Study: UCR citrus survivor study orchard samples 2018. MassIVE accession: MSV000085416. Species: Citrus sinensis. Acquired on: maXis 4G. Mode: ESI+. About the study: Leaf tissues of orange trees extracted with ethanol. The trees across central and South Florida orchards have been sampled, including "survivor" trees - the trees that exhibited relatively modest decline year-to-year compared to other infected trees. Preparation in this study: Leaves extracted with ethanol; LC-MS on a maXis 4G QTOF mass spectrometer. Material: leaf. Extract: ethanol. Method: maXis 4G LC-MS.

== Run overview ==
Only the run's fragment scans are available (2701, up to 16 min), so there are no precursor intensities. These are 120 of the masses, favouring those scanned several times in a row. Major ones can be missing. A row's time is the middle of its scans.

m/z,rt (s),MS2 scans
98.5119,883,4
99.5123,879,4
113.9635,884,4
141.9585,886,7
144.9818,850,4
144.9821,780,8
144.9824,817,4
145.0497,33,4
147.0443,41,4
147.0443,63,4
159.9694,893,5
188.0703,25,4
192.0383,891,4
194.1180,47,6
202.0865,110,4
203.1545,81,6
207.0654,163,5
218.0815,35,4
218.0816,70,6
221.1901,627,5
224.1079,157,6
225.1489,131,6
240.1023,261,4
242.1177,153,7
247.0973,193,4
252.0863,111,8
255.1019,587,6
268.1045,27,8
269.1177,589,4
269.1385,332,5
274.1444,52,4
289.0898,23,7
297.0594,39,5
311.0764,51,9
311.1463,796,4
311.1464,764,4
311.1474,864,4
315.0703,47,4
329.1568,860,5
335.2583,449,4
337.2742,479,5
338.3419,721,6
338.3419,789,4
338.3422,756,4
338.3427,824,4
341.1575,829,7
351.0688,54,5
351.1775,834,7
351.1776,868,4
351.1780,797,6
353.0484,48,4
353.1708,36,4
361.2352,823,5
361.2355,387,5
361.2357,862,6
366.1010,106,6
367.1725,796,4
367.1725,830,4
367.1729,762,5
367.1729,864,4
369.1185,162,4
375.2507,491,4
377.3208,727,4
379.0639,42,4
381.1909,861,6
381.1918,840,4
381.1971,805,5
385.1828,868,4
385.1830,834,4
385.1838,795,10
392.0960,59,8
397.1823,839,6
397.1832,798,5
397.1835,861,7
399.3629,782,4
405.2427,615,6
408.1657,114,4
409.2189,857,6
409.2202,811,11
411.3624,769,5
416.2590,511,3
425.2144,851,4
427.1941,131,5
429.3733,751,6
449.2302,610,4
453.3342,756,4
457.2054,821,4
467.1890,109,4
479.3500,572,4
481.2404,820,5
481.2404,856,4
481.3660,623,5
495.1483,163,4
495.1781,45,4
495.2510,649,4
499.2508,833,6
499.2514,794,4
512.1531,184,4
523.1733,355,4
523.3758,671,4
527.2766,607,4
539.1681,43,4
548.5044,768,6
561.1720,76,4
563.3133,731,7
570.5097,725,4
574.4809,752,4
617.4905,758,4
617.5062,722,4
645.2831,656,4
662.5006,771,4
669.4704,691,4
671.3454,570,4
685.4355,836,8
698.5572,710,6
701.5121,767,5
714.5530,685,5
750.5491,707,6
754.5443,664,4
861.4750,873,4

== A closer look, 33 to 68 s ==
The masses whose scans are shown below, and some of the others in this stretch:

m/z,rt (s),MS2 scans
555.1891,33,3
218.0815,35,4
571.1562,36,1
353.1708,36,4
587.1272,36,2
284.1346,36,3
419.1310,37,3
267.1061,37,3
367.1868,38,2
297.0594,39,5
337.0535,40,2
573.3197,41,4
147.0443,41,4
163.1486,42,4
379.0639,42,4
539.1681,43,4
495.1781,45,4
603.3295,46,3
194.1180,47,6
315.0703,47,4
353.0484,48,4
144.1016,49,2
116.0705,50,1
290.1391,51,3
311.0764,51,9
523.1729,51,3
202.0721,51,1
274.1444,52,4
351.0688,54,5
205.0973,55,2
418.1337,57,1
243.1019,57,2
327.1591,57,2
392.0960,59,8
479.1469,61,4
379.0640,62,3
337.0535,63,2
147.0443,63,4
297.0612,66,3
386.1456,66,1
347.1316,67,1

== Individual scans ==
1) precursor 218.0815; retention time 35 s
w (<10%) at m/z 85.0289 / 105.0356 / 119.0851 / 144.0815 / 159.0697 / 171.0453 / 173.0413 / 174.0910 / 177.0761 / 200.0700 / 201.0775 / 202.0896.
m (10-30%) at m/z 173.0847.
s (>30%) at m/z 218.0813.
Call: C12H12NO3+; most likely C12H11NO3 as [M+H]+. No structure assigned.

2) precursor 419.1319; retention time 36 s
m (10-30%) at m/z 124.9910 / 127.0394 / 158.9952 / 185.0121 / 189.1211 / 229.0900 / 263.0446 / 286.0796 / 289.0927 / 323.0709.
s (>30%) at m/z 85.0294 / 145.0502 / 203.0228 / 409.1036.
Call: By mass alone: 127.0394 C6H7O3+.

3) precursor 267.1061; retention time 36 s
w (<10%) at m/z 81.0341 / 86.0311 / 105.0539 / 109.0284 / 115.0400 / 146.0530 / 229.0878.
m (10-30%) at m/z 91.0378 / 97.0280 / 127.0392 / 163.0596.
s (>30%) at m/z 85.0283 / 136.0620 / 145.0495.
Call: Tentative composition C10H19O8+. Confidence 0.57.
Annotated peaks: m/z 85.0283 C4H5O2+ | m/z 97.0280 C5H5O2+ | m/z 105.0539 C4H9O3+ | m/z 109.0284 C6H5O2+ | m/z 115.0400 C5H7O3+ | m/z 127.0392 C6H7O3+ | m/z 145.0495 C6H9O4+ | m/z 163.0596 C6H11O5+

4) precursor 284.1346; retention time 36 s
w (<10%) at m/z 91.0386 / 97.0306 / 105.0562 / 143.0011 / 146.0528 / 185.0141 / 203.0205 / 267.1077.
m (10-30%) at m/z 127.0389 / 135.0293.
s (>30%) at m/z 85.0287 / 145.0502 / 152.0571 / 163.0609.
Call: C10H22NO8+; most likely C10H18O8 as [M+NH4]+. No structure assigned. Another ion of the same compound would help confirm this. Confidence 0.82.
Annotated peaks: m/z 85.0287 C4H5O2+ | m/z 91.0386 C3H7O3+ | m/z 127.0389 C6H7O3+ | m/z 135.0293 C4H7O5+ | m/z 145.0502 C6H9O4+ | m/z 163.0609 C6H11O5+ | m/z 267.1077 C10H19O8+ (loss of NH3)

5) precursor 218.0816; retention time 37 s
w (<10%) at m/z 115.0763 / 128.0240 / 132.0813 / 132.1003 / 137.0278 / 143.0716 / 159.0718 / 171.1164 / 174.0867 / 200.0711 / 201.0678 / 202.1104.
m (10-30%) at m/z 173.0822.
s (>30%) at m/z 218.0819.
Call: Tentative composition C12H12NO3+. This scan alone may not settle the call.

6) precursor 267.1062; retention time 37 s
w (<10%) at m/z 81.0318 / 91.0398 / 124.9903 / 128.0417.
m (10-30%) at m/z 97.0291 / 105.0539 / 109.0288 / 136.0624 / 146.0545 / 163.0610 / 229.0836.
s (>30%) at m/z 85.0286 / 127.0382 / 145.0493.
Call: Tentative composition C10H19O8+. Confidence 0.57.
Annotated peaks: m/z 85.0286 C4H5O2+ | m/z 91.0398 C3H7O3+ | m/z 97.0291 C5H5O2+ | m/z 105.0539 C4H9O3+ | m/z 109.0288 C6H5O2+ | m/z 127.0382 C6H7O3+ | m/z 145.0493 C6H9O4+ | m/z 163.0610 C6H11O5+

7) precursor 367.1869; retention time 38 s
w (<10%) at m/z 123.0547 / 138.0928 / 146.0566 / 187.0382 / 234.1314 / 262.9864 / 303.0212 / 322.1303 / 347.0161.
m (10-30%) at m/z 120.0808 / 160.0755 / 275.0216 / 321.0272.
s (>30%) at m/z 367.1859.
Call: Tentative composition C18H27N2O6+. This scan alone may not settle the call.

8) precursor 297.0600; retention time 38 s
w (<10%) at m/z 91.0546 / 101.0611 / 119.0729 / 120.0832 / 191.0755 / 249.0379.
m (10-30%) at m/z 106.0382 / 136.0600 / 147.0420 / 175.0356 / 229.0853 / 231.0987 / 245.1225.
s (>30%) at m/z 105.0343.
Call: Tentative composition C13H13O8+. This scan alone may not settle the call. Confidence 0.81.
Annotated peaks: m/z 91.0546 C7H7+ | m/z 105.0343 C7H5O+

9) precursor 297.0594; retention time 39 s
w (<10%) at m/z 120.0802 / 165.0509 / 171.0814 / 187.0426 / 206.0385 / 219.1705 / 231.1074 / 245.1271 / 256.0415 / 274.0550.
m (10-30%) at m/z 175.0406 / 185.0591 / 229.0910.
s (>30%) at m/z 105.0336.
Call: Tentative composition C13H13O8+. This scan alone may not settle the call. Confidence 0.81.
Annotated peaks: m/z 105.0336 C7H5O+ | m/z 185.0591 C12H9O2+

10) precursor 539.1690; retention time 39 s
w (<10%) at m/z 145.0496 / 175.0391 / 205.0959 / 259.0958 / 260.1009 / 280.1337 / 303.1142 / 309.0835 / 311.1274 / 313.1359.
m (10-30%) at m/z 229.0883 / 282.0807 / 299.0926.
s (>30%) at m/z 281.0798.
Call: The ion is C30H28NaO8+. Confidence 0.98.
Annotated peaks: m/z 145.0496 C6H9O4+ | m/z 175.0391 C10H7O3+ | m/z 259.0958 C15H15O4+ | m/z 299.0926 C17H15O5+ | m/z 311.1274 C19H19O4+

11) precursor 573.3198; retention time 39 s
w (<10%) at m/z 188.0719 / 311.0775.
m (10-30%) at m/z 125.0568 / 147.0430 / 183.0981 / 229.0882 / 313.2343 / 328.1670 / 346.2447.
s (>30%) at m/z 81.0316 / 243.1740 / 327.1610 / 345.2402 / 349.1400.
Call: Tentative composition C34H46NaO6+. Confidence 0.57.
Annotated peaks: m/z 81.0316 C3H6NaO+ | m/z 125.0568 C5H10NaO2+ | m/z 243.1740 C17H23O+ | m/z 313.2343 C16H34NaO4+ | m/z 327.1610 C20H23O4+ | m/z 345.2402 C20H34NaO3+ | m/z 349.1400 C20H22NaO4+

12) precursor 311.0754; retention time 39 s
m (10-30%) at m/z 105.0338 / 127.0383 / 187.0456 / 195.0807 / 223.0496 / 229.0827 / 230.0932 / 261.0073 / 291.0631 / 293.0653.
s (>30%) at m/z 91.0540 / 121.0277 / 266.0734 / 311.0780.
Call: Tentative composition C14H15O8+. This scan alone may not settle the call.

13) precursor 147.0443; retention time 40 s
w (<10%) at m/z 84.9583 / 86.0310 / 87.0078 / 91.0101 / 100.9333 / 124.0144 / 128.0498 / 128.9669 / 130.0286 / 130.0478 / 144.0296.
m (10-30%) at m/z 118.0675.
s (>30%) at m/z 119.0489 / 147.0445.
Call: The ion is C9H7O2+.

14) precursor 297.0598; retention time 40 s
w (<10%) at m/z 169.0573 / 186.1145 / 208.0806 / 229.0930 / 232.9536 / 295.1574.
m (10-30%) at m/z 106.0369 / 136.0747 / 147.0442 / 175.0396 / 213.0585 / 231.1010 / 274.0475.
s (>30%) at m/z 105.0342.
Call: Tentative composition C13H13O8+. This scan alone may not settle the call. Confidence 0.81.
Annotated peaks: m/z 105.0342 C7H5O+ | m/z 147.0442 C9H7O2+ | m/z 175.0396 C10H7O3+

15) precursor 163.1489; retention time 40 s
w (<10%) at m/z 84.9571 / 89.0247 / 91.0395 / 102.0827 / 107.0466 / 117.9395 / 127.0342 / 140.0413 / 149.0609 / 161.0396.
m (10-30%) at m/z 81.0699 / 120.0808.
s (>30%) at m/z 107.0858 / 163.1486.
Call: Neutral losses: C4H8 to 107.0858. By mass alone: 107.0858 C8H11+, 81.0699 C6H9+.

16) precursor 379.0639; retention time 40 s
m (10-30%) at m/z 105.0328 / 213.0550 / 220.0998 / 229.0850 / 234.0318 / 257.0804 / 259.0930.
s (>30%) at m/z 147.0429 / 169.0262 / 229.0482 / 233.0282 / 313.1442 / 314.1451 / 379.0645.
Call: Tentative composition C15H21Cl2N2O3S+. This scan alone may not settle the call.

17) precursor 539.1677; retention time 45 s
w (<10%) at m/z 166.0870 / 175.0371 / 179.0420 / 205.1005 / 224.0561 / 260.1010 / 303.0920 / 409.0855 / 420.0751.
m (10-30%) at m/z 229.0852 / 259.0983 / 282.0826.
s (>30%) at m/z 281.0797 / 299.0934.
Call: The ion is C30H28NaO8+. Confidence 0.98.
Annotated peaks: m/z 175.0371 C8H8NaO3+ | m/z 205.1005 C16H13+ | m/z 229.0852 C14H13O3+

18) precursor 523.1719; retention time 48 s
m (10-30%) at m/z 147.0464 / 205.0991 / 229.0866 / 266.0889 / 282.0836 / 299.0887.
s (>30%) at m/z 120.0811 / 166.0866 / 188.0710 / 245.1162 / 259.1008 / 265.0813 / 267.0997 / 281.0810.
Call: By mass alone: 120.0811 C8H10N+.

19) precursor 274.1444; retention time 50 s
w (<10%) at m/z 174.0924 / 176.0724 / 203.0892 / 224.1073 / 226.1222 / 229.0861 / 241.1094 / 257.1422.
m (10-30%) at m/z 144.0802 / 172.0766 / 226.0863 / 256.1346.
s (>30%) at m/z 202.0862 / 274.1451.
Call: C16H20NO3+; most likely C16H19NO3 as [M+H]+. No structure assigned. Confidence 0.92. Class: Quinolines and derivatives.
Candidates, with the chance of each: COc1c(CC2OC2(C)C)c(=O)n(C)c2ccccc12 as [M+H]+ (0.14) | Edulinine, COc1c(CC(O)C(C)(C)O)c(=O)n(C)c2ccccc12 as [M+H-H2O]+ (0.11) | Orijanone, COc1c(CC(=O)C(C)C)c(=O)n(C)c2ccccc12 as [M+H]+ (0.11) | COc1c2c(nc3c(C)cccc13)OC(C(C)(C)O)C2 as [M+H]+ (in silico) (0.06) | none of these (0.58)
Annotated peaks: m/z 144.0802 C10H10N+ | m/z 172.0766 C11H10NO+ | m/z 202.0862 C12H12NO2+ (loss of C4H8O) | m/z 224.1073 C15H14NO+ | m/z 226.0863 C14H12NO2+ | m/z 256.1346 C16H18NO2+ (loss of H2O) | m/z 257.1422 C16H19NO2+• | m/z 274.1451 C16H20NO3+ (precursor)

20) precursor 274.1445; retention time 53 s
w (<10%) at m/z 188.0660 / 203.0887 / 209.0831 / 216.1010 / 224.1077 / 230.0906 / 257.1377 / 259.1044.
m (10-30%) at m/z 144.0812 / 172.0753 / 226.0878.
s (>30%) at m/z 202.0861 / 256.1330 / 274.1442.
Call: C16H20NO3+; most likely C16H19NO3 as [M+H]+. No structure assigned. Confidence 0.92. Class: Quinolines and derivatives.
Candidates, with the chance of each: COc1c(CC2OC2(C)C)c(=O)n(C)c2ccccc12 as [M+H]+ (0.14) | Edulinine, COc1c(CC(O)C(C)(C)O)c(=O)n(C)c2ccccc12 as [M+H-H2O]+ (0.11) | Orijanone, COc1c(CC(=O)C(C)C)c(=O)n(C)c2ccccc12 as [M+H]+ (0.11) | COc1c2c(nc3c(C)cccc13)OC(C(C)(C)O)C2 as [M+H]+ (in silico) (0.06) | none of these (0.58)
Annotated peaks: m/z 144.0812 C10H10N+ | m/z 172.0753 C11H10NO+ | m/z 202.0861 C12H12NO2+ (loss of C4H8O) | m/z 216.1010 C13H14NO2+ (loss of C3H6O) | m/z 224.1077 C15H14NO+ | m/z 256.1330 C16H18NO2+ (loss of H2O) | m/z 274.1442 C16H20NO3+ (precursor)

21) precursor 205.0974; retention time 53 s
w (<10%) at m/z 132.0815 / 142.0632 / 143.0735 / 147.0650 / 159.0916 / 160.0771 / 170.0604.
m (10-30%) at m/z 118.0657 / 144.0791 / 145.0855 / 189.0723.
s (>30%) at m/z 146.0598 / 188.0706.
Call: [M+H]+ of C11H12N2O2. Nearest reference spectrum Tryptophan, NC(Cc1c[nH]c2ccccc12)C(=O)O; the fit is partial, so an isomer is as likely. The isomer O=C(O)CNCc1c[nH]c2ccccc12 fits about as well. (Indoles and derivatives).
Annotated peaks: m/z 118.0657 C8H8N+ (loss of C3H5NO2) | m/z 132.0815 C9H10N+ (loss of C2H3NO2) | m/z 146.0598 C9H8NO+ (loss of C2H5NO) | m/z 159.0916 C10H11N2+ (loss of CH2O2) | m/z 170.0604 C11H8NO+ (loss of H2O + NH3) | m/z 188.0706 C11H10NO2+ (loss of NH3)

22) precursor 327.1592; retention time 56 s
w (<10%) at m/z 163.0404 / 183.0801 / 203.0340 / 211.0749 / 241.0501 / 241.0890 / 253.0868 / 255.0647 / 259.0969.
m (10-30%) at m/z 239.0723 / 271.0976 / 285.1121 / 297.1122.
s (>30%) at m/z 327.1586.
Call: C20H23O4+; most likely C20H22O4 as [M+H]+. No structure assigned. Confidence 0.97.
Candidates for C20H22O4 [M+H]+, with the chance of each: Dentatin, C=CC(C)(C)c1c2c(c(OC)c3ccc(=O)oc13)C=CC(C)(C)O2 (0.29) | C=CC(C)(C)c1c(OC)c2c(c3ccc(=O)oc13)OC(C)(C)C=C2 (0.17) | none of these (0.54)
Annotated peaks: m/z 183.0801 C13H11O+ | m/z 203.0340 C11H7O4+ | m/z 211.0749 C14H11O2+ | m/z 241.0501 C14H9O4+ (loss of C6H14) | m/z 253.0868 C16H13O3+ (loss of C4H10O) | m/z 255.0647 C15H11O4+ (loss of C5H12) | m/z 259.0969 C15H15O4+ (loss of C5H8) | m/z 271.0976 C16H15O4+ (loss of C4H8) | m/z 285.1121 C17H17O4+ (loss of C3H6) | m/z 297.1122 C18H17O4+ (loss of C2H6) | m/z 327.1586 C20H23O4+ (precursor)

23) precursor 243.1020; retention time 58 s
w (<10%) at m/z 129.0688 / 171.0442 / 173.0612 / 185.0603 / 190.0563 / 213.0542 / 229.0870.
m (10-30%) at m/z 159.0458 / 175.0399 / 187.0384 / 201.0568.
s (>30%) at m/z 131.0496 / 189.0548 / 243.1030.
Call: The ion is C15H15O3+. Confidence 1.00. Class: Coumarins and derivatives.
Annotated peaks: m/z 131.0496 C9H7O+ | m/z 171.0442 C11H7O2+ (loss of C4H8O) | m/z 175.0399 C10H7O3+ (loss of C5H8) | m/z 185.0603 C12H9O2+ (loss of C3H6O) | m/z 187.0384 C11H7O3+ (loss of C4H8) | m/z 189.0548 C11H9O3+ (loss of C4H6) | m/z 213.0542 C13H9O3+ (loss of C2H6) | m/z 229.0870 C14H13O3+ (loss of CH2) | m/z 243.1030 C15H15O3+ (precursor)

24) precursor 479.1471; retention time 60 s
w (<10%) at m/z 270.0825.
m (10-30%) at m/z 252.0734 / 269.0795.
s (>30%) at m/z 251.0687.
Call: The ion is C28H24NaO6+. Confidence 0.99. Class: Coumarins and derivatives.
Annotated peaks: m/z 251.0687 C14H12NaO3+

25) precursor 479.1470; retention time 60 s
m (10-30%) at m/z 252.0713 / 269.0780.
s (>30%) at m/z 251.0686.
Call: The ion is C28H24NaO6+. Confidence 0.99. Class: Coumarins and derivatives.
Annotated peaks: m/z 251.0686 C14H12NaO3+ | m/z 269.0780 C14H14NaO4+

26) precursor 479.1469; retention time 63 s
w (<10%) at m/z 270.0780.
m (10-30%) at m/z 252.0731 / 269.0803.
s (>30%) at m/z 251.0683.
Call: The ion is C28H24NaO6+. Confidence 0.99. Class: Coumarins and derivatives.
Annotated peaks: m/z 251.0683 C14H12NaO3+ | m/z 269.0803 C16H13O4+

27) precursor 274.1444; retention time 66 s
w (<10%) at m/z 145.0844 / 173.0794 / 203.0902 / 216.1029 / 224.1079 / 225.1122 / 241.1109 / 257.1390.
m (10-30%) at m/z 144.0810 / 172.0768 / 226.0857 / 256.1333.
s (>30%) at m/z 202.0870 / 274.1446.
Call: C16H20NO3+; most likely C16H19NO3 as [M+H]+. No structure assigned. Confidence 0.93. Class: Quinolines and derivatives.
Candidates, with the chance of each: COc1c(CC2OC2(C)C)c(=O)n(C)c2ccccc12 as [M+H]+ (0.14) | Edulinine, COc1c(CC(O)C(C)(C)O)c(=O)n(C)c2ccccc12 as [M+H-H2O]+ (0.11) | Orijanone, COc1c(CC(=O)C(C)C)c(=O)n(C)c2ccccc12 as [M+H]+ (0.11) | COc1c2c(nc3c(C)cccc13)OC(C(C)(C)O)C2 as [M+H]+ (in silico) (0.06) | none of these (0.58)
Annotated peaks: m/z 144.0810 C10H10N+ | m/z 202.0870 C12H12NO2+ (loss of C4H8O) | m/z 216.1029 C13H14NO2+ (loss of C3H6O) | m/z 224.1079 C15H14NO+ | m/z 226.0857 C14H12NO2+ | m/z 256.1333 C16H18NO2+ (loss of H2O) | m/z 274.1446 C16H20NO3+ (precursor)

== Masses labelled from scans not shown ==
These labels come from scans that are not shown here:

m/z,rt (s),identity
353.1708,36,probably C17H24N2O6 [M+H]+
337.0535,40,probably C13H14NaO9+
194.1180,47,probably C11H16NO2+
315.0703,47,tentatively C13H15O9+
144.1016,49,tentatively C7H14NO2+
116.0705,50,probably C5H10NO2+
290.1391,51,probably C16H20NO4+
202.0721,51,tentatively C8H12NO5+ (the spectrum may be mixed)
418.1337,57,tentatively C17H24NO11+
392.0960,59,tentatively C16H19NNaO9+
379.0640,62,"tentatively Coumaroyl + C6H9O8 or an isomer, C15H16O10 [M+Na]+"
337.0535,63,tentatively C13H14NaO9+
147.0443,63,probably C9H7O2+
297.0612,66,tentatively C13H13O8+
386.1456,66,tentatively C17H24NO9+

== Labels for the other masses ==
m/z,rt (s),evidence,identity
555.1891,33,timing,probably [2M+Na]+ of the molecule that gives 284.1346 (C10H18O8)
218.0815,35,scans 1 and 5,probably C12H11NO3 [M+H]+
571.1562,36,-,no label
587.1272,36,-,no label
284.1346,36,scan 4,probably C10H18O8 [M+NH4]+
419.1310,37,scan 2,no label
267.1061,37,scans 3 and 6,tentatively C10H19O8+
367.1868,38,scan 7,tentatively C18H27N2O6+
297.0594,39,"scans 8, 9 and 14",tentatively C13H13O8+
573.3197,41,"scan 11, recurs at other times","tentatively C34H46NaO6+ (perhaps background, or a peak's tail)"
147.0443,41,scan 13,probably C9H7O2+
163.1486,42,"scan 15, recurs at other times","no label (perhaps background, or a peak's tail)"
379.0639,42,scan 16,tentatively C15H21Cl2N2O3S+
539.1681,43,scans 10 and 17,C30H28NaO8+
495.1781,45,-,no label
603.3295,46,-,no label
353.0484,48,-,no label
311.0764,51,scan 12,tentatively C14H15O8+
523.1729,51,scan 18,no label
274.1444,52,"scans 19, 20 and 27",probably C16H19NO3 [M+H]+
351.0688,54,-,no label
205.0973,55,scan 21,"tentatively Tryptophan or an isomer, C11H12N2O2 [M+H]+"
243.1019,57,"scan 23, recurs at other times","C15H15O3+ (perhaps background, or a peak's tail)"
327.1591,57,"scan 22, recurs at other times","probably C20H22O4 [M+H]+ (perhaps background, or a peak's tail)"
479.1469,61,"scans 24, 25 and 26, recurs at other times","C28H24NaO6+ (perhaps background, or a peak's tail)"
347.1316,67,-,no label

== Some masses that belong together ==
- At 36 s, 2 masses probably come from one molecule, C10H18O8: 284.1346 [M+NH4]+ and 555.1891 [2M+Na]+.